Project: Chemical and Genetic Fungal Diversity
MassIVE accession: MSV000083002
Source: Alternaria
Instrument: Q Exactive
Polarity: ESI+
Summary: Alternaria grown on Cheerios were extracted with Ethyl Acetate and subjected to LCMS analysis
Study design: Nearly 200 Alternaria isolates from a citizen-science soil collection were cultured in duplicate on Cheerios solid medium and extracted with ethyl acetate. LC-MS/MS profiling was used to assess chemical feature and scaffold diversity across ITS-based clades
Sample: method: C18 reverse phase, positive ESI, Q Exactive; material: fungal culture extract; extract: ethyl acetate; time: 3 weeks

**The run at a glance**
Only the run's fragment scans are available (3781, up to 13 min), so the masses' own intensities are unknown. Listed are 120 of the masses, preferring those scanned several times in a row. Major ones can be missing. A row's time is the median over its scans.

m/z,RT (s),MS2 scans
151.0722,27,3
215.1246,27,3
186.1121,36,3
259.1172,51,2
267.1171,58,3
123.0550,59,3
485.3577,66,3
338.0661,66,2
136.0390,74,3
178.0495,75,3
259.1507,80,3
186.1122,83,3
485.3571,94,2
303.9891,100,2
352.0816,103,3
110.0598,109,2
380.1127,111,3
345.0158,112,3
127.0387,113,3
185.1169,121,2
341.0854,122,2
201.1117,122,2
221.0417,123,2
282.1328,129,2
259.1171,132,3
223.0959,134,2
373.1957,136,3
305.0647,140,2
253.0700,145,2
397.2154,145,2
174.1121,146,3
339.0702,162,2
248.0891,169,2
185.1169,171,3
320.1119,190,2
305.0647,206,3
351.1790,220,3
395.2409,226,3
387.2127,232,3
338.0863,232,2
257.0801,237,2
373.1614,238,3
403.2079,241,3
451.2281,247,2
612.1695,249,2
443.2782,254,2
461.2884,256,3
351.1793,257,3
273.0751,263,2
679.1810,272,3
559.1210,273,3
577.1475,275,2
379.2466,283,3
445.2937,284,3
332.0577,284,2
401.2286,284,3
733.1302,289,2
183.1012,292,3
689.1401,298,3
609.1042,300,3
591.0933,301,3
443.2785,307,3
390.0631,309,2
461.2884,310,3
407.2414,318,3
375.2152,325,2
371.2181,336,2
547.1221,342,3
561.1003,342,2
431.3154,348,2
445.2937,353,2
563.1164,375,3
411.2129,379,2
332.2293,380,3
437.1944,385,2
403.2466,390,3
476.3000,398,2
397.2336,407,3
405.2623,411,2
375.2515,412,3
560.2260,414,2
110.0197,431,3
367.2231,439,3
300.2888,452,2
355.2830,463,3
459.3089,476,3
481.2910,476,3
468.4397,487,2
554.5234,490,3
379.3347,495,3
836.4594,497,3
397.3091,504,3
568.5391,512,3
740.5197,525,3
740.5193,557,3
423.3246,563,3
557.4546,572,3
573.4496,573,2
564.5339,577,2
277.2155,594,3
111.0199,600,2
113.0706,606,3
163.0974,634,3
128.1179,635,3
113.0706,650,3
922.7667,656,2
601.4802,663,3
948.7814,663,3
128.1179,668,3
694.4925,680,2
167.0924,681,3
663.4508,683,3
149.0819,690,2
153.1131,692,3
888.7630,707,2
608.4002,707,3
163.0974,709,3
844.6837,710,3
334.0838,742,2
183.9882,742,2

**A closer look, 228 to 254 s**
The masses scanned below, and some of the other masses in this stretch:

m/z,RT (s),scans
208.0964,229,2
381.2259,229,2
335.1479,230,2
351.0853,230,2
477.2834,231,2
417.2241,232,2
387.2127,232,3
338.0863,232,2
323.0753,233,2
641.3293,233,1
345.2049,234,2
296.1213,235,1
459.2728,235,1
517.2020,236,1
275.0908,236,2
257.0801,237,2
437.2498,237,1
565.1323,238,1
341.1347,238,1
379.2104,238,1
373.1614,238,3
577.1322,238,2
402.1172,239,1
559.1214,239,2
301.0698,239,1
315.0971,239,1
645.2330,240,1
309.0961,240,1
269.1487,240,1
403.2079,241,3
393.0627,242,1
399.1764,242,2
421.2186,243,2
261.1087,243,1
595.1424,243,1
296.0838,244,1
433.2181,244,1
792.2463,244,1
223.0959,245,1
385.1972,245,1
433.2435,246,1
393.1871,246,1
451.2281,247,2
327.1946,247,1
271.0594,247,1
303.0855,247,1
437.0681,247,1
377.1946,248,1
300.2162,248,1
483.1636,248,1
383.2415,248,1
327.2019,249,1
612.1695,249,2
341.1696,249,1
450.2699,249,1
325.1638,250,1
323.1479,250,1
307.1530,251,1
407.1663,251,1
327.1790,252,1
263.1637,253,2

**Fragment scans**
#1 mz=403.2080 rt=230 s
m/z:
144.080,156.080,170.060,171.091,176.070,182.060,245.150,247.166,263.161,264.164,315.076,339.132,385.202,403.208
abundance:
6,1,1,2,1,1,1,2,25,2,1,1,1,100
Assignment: Likely formula C21H32O6 ([M+Na]+, ion C21H32NaO6+). A better scan would help confirm this.
Possible structures for C21H32O6 [M+Na]+ (probability):
  Tricycloalterfurene C, CC(=CC1CC2(C)OC3=C(CC2O1)C(=O)CCC3O)CCC(O)C(C)(C)O 11%
  Tricycloalterfurene D, CC(=CC1CC2(C)OC3=C(CC2O1)C(=O)C(O)CC3)CCC(O)C(C)(C)O 11%
  CC1CC(=O)C2=C(O1)OC1(C)CCC3(O)C(C)(C)C(O)CC(O)C3(C)C1C2 5%
  other 73%
Peak formulas, by exact mass:
  403.208 = C21H32NaO6+ precursor
  263.161 = C14H24NaO3+
  247.166 = C14H24NaO2+
  245.150 = C14H22NaO2+

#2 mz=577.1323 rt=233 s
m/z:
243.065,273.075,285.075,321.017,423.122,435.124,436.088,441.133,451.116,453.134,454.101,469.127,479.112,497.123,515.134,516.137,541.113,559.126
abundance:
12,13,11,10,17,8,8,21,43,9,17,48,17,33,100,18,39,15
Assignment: [M+H]+ of C30H24O12; best candidate, uncertain: COc1cc(O)c2c(c1)C1=C(c3c(O)c(O)cc(C)c3-c3cc(OC)cc(O)c3C(=O)O)C(=O)C(O)=CC1(C)OC2=O.
Possible structures for C30H24O12 [M+H]+ (probability):
  COc1cc(O)c2c(c1)C1=C(c3c(O)c(O)cc(C)c3-c3cc(OC)cc(O)c3C(=O)O)C(=O)C(O)=CC1(C)OC2=O 57%
  other 43%
Peak formulas, by exact mass:
  541.113 = C30H21O10+ loss of 2 H2O
  515.134 = C29H23O9+ loss of CH2O3
  497.123 = C29H21O8+ loss of CH4O4
  479.112 = C29H19O7+
  469.127 = C28H21O7+
  451.116 = C28H19O6+
  441.133 = C27H21O6+
  423.122 = C27H19O5+
  285.075 = C16H13O5+
  273.075 = C15H13O5+
  243.065 = C14H11O4+

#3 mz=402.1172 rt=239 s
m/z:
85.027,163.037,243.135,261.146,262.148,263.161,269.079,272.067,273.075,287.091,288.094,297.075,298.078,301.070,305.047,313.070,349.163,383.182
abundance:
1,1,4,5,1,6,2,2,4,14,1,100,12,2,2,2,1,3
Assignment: Ion formula C20H20NO8+; adduct and structure open.
Peak formulas, by exact mass:
  297.075 = C17H13O5+
  287.091 = C16H15O5+
  273.075 = C15H13O5+

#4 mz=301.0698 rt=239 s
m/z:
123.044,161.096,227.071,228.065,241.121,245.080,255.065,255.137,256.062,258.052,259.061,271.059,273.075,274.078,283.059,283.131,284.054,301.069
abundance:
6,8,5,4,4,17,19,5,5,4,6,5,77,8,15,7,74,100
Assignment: Ion formula C16H13O6+; adduct and structure open.
Peak formulas, by exact mass:
  301.069 = C16H13O6+ precursor
  283.059 = C16H11O5+ loss of H2O
  273.075 = C15H13O5+ loss of CO
  271.059 = C15H11O5+ loss of CH2O
  255.065 = C15H11O4+ loss of CH2O2
  245.080 = C14H13O4+ loss of C2O2
  227.071 = C14H11O3+ loss of C2H2O3
  123.044 = C7H7O2+

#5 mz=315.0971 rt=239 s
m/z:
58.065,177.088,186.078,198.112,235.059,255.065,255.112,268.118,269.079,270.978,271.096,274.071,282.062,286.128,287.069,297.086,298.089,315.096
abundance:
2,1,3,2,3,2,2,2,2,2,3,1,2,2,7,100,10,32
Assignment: Tentative composition C16H15N2O5+.
Peak formulas, by exact mass:
  315.096 = C16H15N2O5+ precursor
  297.086 = C16H13N2O4+ loss of H2O

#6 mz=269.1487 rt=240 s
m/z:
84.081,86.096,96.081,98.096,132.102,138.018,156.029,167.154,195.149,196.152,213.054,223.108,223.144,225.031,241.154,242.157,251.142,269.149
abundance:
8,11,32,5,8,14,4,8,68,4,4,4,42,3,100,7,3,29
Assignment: Likely formula C13H20N2O4 ([M+H]+, ion C13H21N2O4+).
Possible structures for C13H20N2O4 [M+H]+ (probability):
  Gramipiperazine B, CCC(C)C1NC(=O)C2CCCC(C(=O)O)N2C1=O 25%
  CC(C)CC1NC(=O)C2CCCC(C(=O)O)N2C1=O (in silico) 3%
  other 72%
Peak formulas, by exact mass:
  269.149 = C13H21N2O4+ precursor
  241.154 = C12H21N2O3+ loss of CO
  223.144 = C12H19N2O2+ loss of CH2O2
  223.108 = C11H15N2O3+ loss of C2H6O
  195.149 = C11H19N2O+ loss of C2H2O3
  167.154 = C10H19N2+
  138.018 = C6H4NO3+
  132.102 = C6H14NO2+
  98.096 = C6H12N+
  96.081 = C6H10N+
  86.096 = C5H12N+
  84.081 = C5H10N+

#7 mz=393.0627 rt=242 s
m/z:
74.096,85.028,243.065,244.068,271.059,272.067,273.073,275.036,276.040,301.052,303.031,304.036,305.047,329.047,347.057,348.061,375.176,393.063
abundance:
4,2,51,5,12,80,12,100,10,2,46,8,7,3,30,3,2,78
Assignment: Likely formula C18H16O8S ([M+H]+, ion C18H17O8S+).
Peak formulas, by exact mass:
  393.063 = C18H17O8S+ precursor
  347.057 = C17H15O6S+ loss of CH2O2
  305.047 = C15H13O5S+ loss of C3H4O3
  303.031 = C15H11O5S+ loss of C3H6O3
  275.036 = C14H11O4S+
  272.067 = C15H12O5+•
  271.059 = C15H11O5+
  243.065 = C14H11O4+

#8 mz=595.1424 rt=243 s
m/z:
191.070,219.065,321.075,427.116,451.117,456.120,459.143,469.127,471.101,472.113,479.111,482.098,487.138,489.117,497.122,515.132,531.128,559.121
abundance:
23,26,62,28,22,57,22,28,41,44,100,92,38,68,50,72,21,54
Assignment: Likely formula C30H26O13 ([M+H]+, ion C30H27O13+).
Peak formulas, by exact mass:
  559.121 = C30H23O11+ loss of 2 H2O
  531.128 = C29H23O10+ loss of CH2O2 + H2O
  515.132 = C29H23O9+ loss of CH4O4
  497.122 = C29H21O8+
  489.117 = C27H21O9+
  487.138 = C28H23O8+
  482.098 = C28H18O8+•
  479.111 = C29H19O7+
  472.113 = C27H20O8+•
  469.127 = C28H21O7+
  459.143 = C27H23O7+
  456.120 = C27H20O7+•
  451.117 = C28H19O6+
  427.116 = C26H19O6+
  321.075 = C19H13O5+
  219.065 = C12H11O4+
  191.070 = C11H11O3+

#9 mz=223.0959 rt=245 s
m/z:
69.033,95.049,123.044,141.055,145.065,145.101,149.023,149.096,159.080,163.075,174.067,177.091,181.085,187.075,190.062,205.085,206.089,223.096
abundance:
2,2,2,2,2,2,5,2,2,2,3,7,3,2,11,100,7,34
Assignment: Ion formula C12H15O4+; adduct and structure open.
Peak formulas, by exact mass:
  223.096 = C12H15O4+ precursor
  205.085 = C12H13O3+ loss of H2O
  190.062 = C11H10O3+•
  177.091 = C11H13O2+ loss of CH2O2
  149.023 = C8H5O3+ loss of C4H10O

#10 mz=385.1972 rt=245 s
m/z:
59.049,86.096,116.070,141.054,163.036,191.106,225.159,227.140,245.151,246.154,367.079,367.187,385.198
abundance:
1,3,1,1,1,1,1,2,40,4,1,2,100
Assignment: Likely formula C21H30O5 ([M+Na]+, ion C21H30NaO5+).
Possible structures for C21H30O5 [M+Na]+ (probability):
  Talarolutin A, CC1CC(=O)C2=C(O1)OC1(C)CCC3C(C)(C)C(O)CC(=O)C3(C)C1C2 9%
  CC1CC(=O)C2=C(O1)OC1(C)CCC3(O)C(C)(C)CCC(=O)C3(C)C1C2 6%
  other 85%
Peak formulas, by exact mass:
  385.198 = C21H30NaO5+ precursor
  245.151 = C14H22NaO2+
  227.140 = C14H20NaO+

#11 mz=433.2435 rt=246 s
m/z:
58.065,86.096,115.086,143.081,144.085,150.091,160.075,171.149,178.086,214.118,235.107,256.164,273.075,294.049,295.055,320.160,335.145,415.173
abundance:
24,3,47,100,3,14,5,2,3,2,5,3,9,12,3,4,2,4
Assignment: Tentatively CC(C)CC1NC(=O)C(C)N(C)C(=O)CNC(=O)C(C(O)c2ccccc2)N(C)C1=O or a related isomer (C22H32N4O5, [M+H]+). Class: Carboxylic acids and derivatives.
Possible structures for C22H32N4O5 [M+H]+ (probability):
  CC(C)CC1NC(=O)C(C)N(C)C(=O)CNC(=O)C(C(O)c2ccccc2)N(C)C1=O 41%
  CC(C)CC1NC(=O)CNC(=O)C(C)N(C)C(=O)C(C(O)c2ccccc2)N(C)C1=O 5%
  other 54%
Peak formulas, by exact mass:
  273.075 = C15H13O5+
  235.107 = C12H15N2O3+
  160.075 = C10H10NO+
  150.091 = C9H12NO+
  143.081 = C6H11N2O2+
  115.086 = C5H11N2O+
  58.065 = C3H8N+

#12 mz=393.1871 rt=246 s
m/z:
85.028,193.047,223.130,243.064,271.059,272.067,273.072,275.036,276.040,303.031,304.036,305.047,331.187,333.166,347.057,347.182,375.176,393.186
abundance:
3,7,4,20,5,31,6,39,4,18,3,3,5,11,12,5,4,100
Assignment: Tentative composition C19H30NaO7+. A better scan would help confirm this.

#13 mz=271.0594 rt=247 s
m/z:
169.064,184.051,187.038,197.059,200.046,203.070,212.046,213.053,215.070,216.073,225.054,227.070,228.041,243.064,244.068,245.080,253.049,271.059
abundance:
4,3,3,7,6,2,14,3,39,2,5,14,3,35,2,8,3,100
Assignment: Ion formula C15H11O5+; adduct and structure open.
Peak formulas, by exact mass:
  271.059 = C15H11O5+ precursor
  253.049 = C15H9O4+ loss of H2O
  243.064 = C14H11O4+ loss of CO
  227.070 = C14H11O3+ loss of CO2
  225.054 = C14H9O3+ loss of CH2O2
  215.070 = C13H11O3+ loss of C2O2
  212.046 = C13H8O3+•
  200.046 = C12H8O3+•
  197.059 = C13H9O2+ loss of C2H2O3
  187.038 = C11H7O3+ loss of C4H4O2
  169.064 = C12H9O+

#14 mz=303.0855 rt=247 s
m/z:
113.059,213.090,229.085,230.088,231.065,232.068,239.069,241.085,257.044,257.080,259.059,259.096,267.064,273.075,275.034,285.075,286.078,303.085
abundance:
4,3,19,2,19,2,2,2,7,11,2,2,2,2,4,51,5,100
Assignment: Likely formula C16H14O6 ([M+H]+, ion C16H15O6+).
Peak formulas, by exact mass:
  303.085 = C16H15O6+ precursor
  285.075 = C16H13O5+ loss of H2O
  257.080 = C15H13O4+ loss of CH2O2
  257.044 = C14H9O5+ loss of C2H6O
  241.085 = C15H13O3+ loss of CH2O3
  239.069 = C15H11O3+ loss of CH2O2 + H2O
  231.065 = C13H11O4+ loss of C3H4O2
  229.085 = C14H13O3+ loss of C2H2O3
  213.090 = C14H13O2+ loss of C2H2O4
  113.059 = C6H9O2+

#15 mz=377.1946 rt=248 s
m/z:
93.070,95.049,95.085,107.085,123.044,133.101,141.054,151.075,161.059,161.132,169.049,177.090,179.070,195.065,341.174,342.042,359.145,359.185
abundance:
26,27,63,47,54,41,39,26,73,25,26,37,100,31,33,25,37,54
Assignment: Tentative composition C21H29O6+.
Peak formulas, by exact mass:
  359.185 = C21H27O5+ loss of H2O
  341.174 = C21H25O4+ loss of 2 H2O
  195.065 = C10H11O4+
  179.070 = C10H11O3+
  177.090 = C11H13O2+
  169.049 = C8H9O4+
  161.132 = C12H17+
  161.059 = C10H9O2+
  151.075 = C9H11O2+
  141.054 = C7H9O3+
  133.101 = C10H13+
  123.044 = C7H7O2+
  107.085 = C8H11+
  95.085 = C7H11+
  95.049 = C6H7O+
  93.070 = C7H9+

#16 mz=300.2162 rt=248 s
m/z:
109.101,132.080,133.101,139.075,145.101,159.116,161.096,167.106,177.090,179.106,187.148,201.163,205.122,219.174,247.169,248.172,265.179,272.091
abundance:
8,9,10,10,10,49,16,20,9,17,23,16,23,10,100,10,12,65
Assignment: Likely formula C16H26O4 ([M+NH4]+, ion C16H30NO4+).
Possible structures for C16H26O4 [M+NH4]+ (probability):
  CC12CCC3C(C)(C)C(O)CC(O)C3(C)C1CC(=O)O2 11%
  CC12CC(O)C3C(C)(C)C(O)CCC3(C)C1CC(=O)O2 6%
  other 83%
Peak formulas, by exact mass:
  265.179 = C16H25O3+ loss of H2O + NH3
  247.169 = C16H23O2+ loss of 2 H2O + NH3
  219.174 = C15H23O+
  205.122 = C13H17O2+
  201.163 = C15H21+
  187.148 = C14H19+
  167.106 = C10H15O2+
  161.096 = C11H13O+
  159.116 = C12H15+
  145.101 = C11H13+
  139.075 = C8H11O2+
  133.101 = C10H13+
  109.101 = C8H13+

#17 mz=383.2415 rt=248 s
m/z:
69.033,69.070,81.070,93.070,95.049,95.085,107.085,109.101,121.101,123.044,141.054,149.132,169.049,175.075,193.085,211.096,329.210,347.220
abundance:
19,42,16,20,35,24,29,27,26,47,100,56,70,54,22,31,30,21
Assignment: Ion formula C21H35O6+; adduct and structure open.
Peak formulas, by exact mass:
  347.220 = C21H31O4+ loss of 2 H2O
  329.210 = C21H29O3+ loss of 3 H2O
  211.096 = C11H15O4+
  193.085 = C11H13O3+
  175.075 = C11H11O2+
  169.049 = C8H9O4+
  149.132 = C11H17+
  141.054 = C7H9O3+
  123.044 = C7H7O2+
  109.101 = C8H13+
  107.085 = C8H11+
  95.085 = C7H11+
  95.049 = C6H7O+
  93.070 = C7H9+
  81.070 = C6H9+
  69.070 = C5H9+
  69.033 = C4H5O+

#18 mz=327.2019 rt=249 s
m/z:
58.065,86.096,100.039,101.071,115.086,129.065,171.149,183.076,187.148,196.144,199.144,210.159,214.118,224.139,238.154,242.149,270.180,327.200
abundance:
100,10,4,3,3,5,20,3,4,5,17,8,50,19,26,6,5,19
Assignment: Likely formula C15H26N4O4 ([M+H]+, ion C15H27N4O4+).
Peak formulas, by exact mass:
  327.200 = C15H27N4O4+ precursor
  270.180 = C13H24N3O3+ loss of C2H3NO
  242.149 = C11H20N3O3+ loss of C4H7NO
  238.154 = C12H20N3O2+ loss of C3H7NO2
  224.139 = C11H18N3O2+
  214.118 = C9H16N3O3+
  210.159 = C11H20N3O+
  199.144 = C10H19N2O2+
  196.144 = C10H18N3O+
  171.149 = C9H19N2O+
  129.065 = C5H9N2O2+
  86.096 = C5H12N+
  58.065 = C3H8N+

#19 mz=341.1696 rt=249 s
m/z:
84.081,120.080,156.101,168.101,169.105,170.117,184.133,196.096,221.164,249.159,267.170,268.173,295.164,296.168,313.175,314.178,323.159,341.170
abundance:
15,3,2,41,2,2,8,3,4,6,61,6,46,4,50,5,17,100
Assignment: Ion formula C16H25N2O6+; adduct and structure open.
Peak formulas, by exact mass:
  341.170 = C16H25N2O6+ precursor
  323.159 = C16H23N2O5+ loss of H2O
  313.175 = C15H25N2O5+ loss of CO
  295.164 = C15H23N2O4+ loss of CH2O2
  267.170 = C14H23N2O3+ loss of C2H2O3
  249.159 = C14H21N2O2+ loss of C2H4O4
  221.164 = C13H21N2O+
  196.096 = C10H14NO3+
  184.133 = C10H18NO2+
  168.101 = C9H14NO2+
  120.080 = C8H10N+
  84.081 = C5H10N+

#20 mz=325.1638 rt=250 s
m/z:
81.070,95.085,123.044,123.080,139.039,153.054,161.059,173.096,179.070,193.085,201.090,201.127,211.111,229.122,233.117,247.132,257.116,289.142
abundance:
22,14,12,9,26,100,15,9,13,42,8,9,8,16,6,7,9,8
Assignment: Likely formula C17H24O6 ([M+H]+, ion C17H25O6+).
Peak formulas, by exact mass:
  289.142 = C17H21O4+ loss of 2 H2O
  257.116 = C16H17O3+
  247.132 = C15H19O3+ loss of C2H6O3
  233.117 = C14H17O3+ loss of C3H8O3
  229.122 = C15H17O2+
  211.111 = C15H15O+
  201.127 = C14H17O+
  193.085 = C11H13O3+
  179.070 = C10H11O3+
  173.096 = C12H13O+
  161.059 = C10H9O2+
  153.054 = C8H9O3+
  139.039 = C7H7O3+
  123.080 = C8H11O+
  123.044 = C7H7O2+
  95.085 = C7H11+
  81.070 = C6H9+

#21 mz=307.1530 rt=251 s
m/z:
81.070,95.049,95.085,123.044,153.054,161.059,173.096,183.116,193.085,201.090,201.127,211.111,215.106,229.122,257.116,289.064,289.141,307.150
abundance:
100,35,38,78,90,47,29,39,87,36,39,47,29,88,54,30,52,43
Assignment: Elutes with scan 20, and together they fit one molecule, C17H24O6, as [M+H]+ there and [M+H-H2O]+ here. The ion is then C17H23O5+.
Peak formulas, by exact mass:
  307.150 = C17H23O5+ precursor
  257.116 = C16H17O3+
  229.122 = C15H17O2+ loss of C2H6O3
  215.106 = C14H15O2+ loss of C3H8O3
  211.111 = C15H15O+
  201.127 = C14H17O+
  201.090 = C13H13O2+
  193.085 = C11H13O3+
  183.116 = C14H15+
  173.096 = C12H13O+
  161.059 = C10H9O2+
  153.054 = C8H9O3+
  123.044 = C7H7O2+
  95.085 = C7H11+
  95.049 = C6H7O+
  81.070 = C6H9+

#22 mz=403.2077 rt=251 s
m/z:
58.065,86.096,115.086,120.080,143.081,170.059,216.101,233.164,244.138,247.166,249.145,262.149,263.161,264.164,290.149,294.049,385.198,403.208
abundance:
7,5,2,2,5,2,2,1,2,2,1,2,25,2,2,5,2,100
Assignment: Ranked ion formulas (unconfirmed): C19H27N6O4+, score 0.67. Top candidate: [M+H]+ of C19H26N6O4. Assuming C19H27N6O4+: peaks explained: 385.198 C19H25N6O3+, 290.149 C15H20N3O3+, 263.161 C12H19N6O+, 249.145 C11H17N6O+, 247.166 C12H19N6+, 233.164 C14H21N2O+, 216.101 C13H14NO2+, 170.059 C11H8NO+, 143.081 C6H11N2O2+, 120.080 C8H10N+, 115.086 C5H11N2O+, 86.096 C5H12N+, 58.065 C3H8N+.

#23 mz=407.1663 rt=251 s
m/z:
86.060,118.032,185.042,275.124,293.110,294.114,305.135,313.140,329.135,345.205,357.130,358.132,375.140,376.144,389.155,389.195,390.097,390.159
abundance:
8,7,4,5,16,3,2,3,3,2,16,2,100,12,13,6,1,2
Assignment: Likely formula C19H28O8 ([M+Na]+, ion C19H28NaO8+).
Peak formulas, by exact mass:
  389.155 = C19H26NaO7+ loss of H2O
  375.140 = C18H24NaO7+ loss of CH4O
  275.124 = C14H20NaO4+

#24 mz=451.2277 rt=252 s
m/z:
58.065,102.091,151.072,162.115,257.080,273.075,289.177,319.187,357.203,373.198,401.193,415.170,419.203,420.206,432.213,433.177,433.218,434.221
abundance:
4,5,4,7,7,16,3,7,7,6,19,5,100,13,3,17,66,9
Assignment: Likely formula C22H36O8 ([M+Na]+, ion C22H36NaO8+).
Peak formulas, by exact mass:
  433.218 = C22H34NaO7+ loss of H2O
  419.203 = C21H32NaO7+ loss of CH4O
  373.198 = C20H30NaO5+ loss of C2H6O3
  357.203 = C20H30NaO4+ loss of C2H6O4
  319.187 = C17H28NaO4+

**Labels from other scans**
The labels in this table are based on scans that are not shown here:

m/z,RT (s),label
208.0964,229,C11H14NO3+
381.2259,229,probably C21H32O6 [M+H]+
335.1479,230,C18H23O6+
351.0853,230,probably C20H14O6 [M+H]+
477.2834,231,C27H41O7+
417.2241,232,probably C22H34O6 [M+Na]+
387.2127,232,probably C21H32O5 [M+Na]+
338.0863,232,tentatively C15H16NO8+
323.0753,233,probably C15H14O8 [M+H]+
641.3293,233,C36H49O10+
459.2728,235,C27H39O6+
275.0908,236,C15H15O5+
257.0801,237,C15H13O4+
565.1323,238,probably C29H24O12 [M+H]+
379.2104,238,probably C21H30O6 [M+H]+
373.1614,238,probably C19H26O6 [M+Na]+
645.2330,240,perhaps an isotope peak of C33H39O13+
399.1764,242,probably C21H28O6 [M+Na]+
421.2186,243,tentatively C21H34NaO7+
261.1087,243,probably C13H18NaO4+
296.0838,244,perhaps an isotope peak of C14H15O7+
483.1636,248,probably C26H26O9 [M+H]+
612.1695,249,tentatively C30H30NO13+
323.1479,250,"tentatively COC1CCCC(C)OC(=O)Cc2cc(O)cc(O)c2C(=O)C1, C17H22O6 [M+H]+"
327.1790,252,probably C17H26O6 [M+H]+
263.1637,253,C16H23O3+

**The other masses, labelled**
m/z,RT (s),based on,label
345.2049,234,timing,probably [M+H-2H2O]+ of the molecule that gives 381.2259 (C21H32O6)
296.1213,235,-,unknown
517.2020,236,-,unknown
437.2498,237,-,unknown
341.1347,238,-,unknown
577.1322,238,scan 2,"tentatively COc1cc(O)c2c(c1)C1=C(c3c(O)c(O)cc(C)c3-c3cc(OC)cc(O)c3C(=O)O)C(=O)C(O)=CC1(C)OC2=O, C30H24O12 [M+H]+"
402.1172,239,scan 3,C20H20NO8+
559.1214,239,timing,probably [M+H-H2O]+ of the molecule that gives 577.1322 (C30H24O12)
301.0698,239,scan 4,C16H13O6+
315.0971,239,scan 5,tentatively C16H15N2O5+
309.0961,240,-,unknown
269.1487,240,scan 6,probably C13H20N2O4 [M+H]+
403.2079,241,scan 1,probably C21H32O6 [M+Na]+
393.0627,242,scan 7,probably C18H16O8S [M+H]+
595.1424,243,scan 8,probably C30H26O13 [M+H]+
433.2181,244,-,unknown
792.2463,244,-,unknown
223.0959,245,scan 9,C12H15O4+
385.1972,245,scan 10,probably C21H30O5 [M+Na]+
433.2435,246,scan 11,"tentatively CC(C)CC1NC(=O)C(C)N(C)C(=O)CNC(=O)C(C(O)c2ccccc2)N(C)C1=O or an isomer, C22H32N4O5 [M+H]+"
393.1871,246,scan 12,tentatively C19H30NaO7+
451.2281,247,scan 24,probably C22H36O8 [M+Na]+
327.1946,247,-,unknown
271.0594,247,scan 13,C15H11O5+
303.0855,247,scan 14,probably C16H14O6 [M+H]+
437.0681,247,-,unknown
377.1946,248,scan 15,tentatively C21H29O6+
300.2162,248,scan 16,probably C16H26O4 [M+NH4]+
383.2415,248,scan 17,C21H35O6+
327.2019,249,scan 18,probably C15H26N4O4 [M+H]+
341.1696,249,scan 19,C16H25N2O6+
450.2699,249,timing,probably [M+NH4]+ of the molecule that gives 433.2435 (C22H32N4O5)
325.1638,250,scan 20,probably C17H24O6 [M+H]+
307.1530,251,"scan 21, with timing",probably [M+H-H2O]+ of the molecule that gives 325.1638 (C17H24O6)
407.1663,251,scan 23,probably C19H28O8 [M+Na]+

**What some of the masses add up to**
- At 229 s, 2 masses probably come from one molecule, C21H32O6: 381.2259 [M+H]+ and 345.2049 [M+H-2H2O]+.
- At 238 s, 2 masses probably come from one molecule, tentatively COc1cc(O)c2c(c1)C1=C(c3c(O)c(O)cc(C)c3-c3cc(OC)cc(O)c3C(=O)O)C(=O)C(O)=CC1(C)OC2=O (C30H24O12): 577.1322 [M+H]+ and 559.1214 [M+H-H2O]+.
- At 246 s, 2 masses probably come from one molecule, tentatively CC(C)CC1NC(=O)C(C)N(C)C(=O)CNC(=O)C(C(O)c2ccccc2)N(C)C1=O or an isomer (C22H32N4O5): 433.2435 [M+H]+ and 450.2699 [M+NH4]+.
- At 250 s, 2 masses probably come from one molecule, C17H24O6: 325.1638 [M+H]+ and 307.1530 [M+H-H2O]+.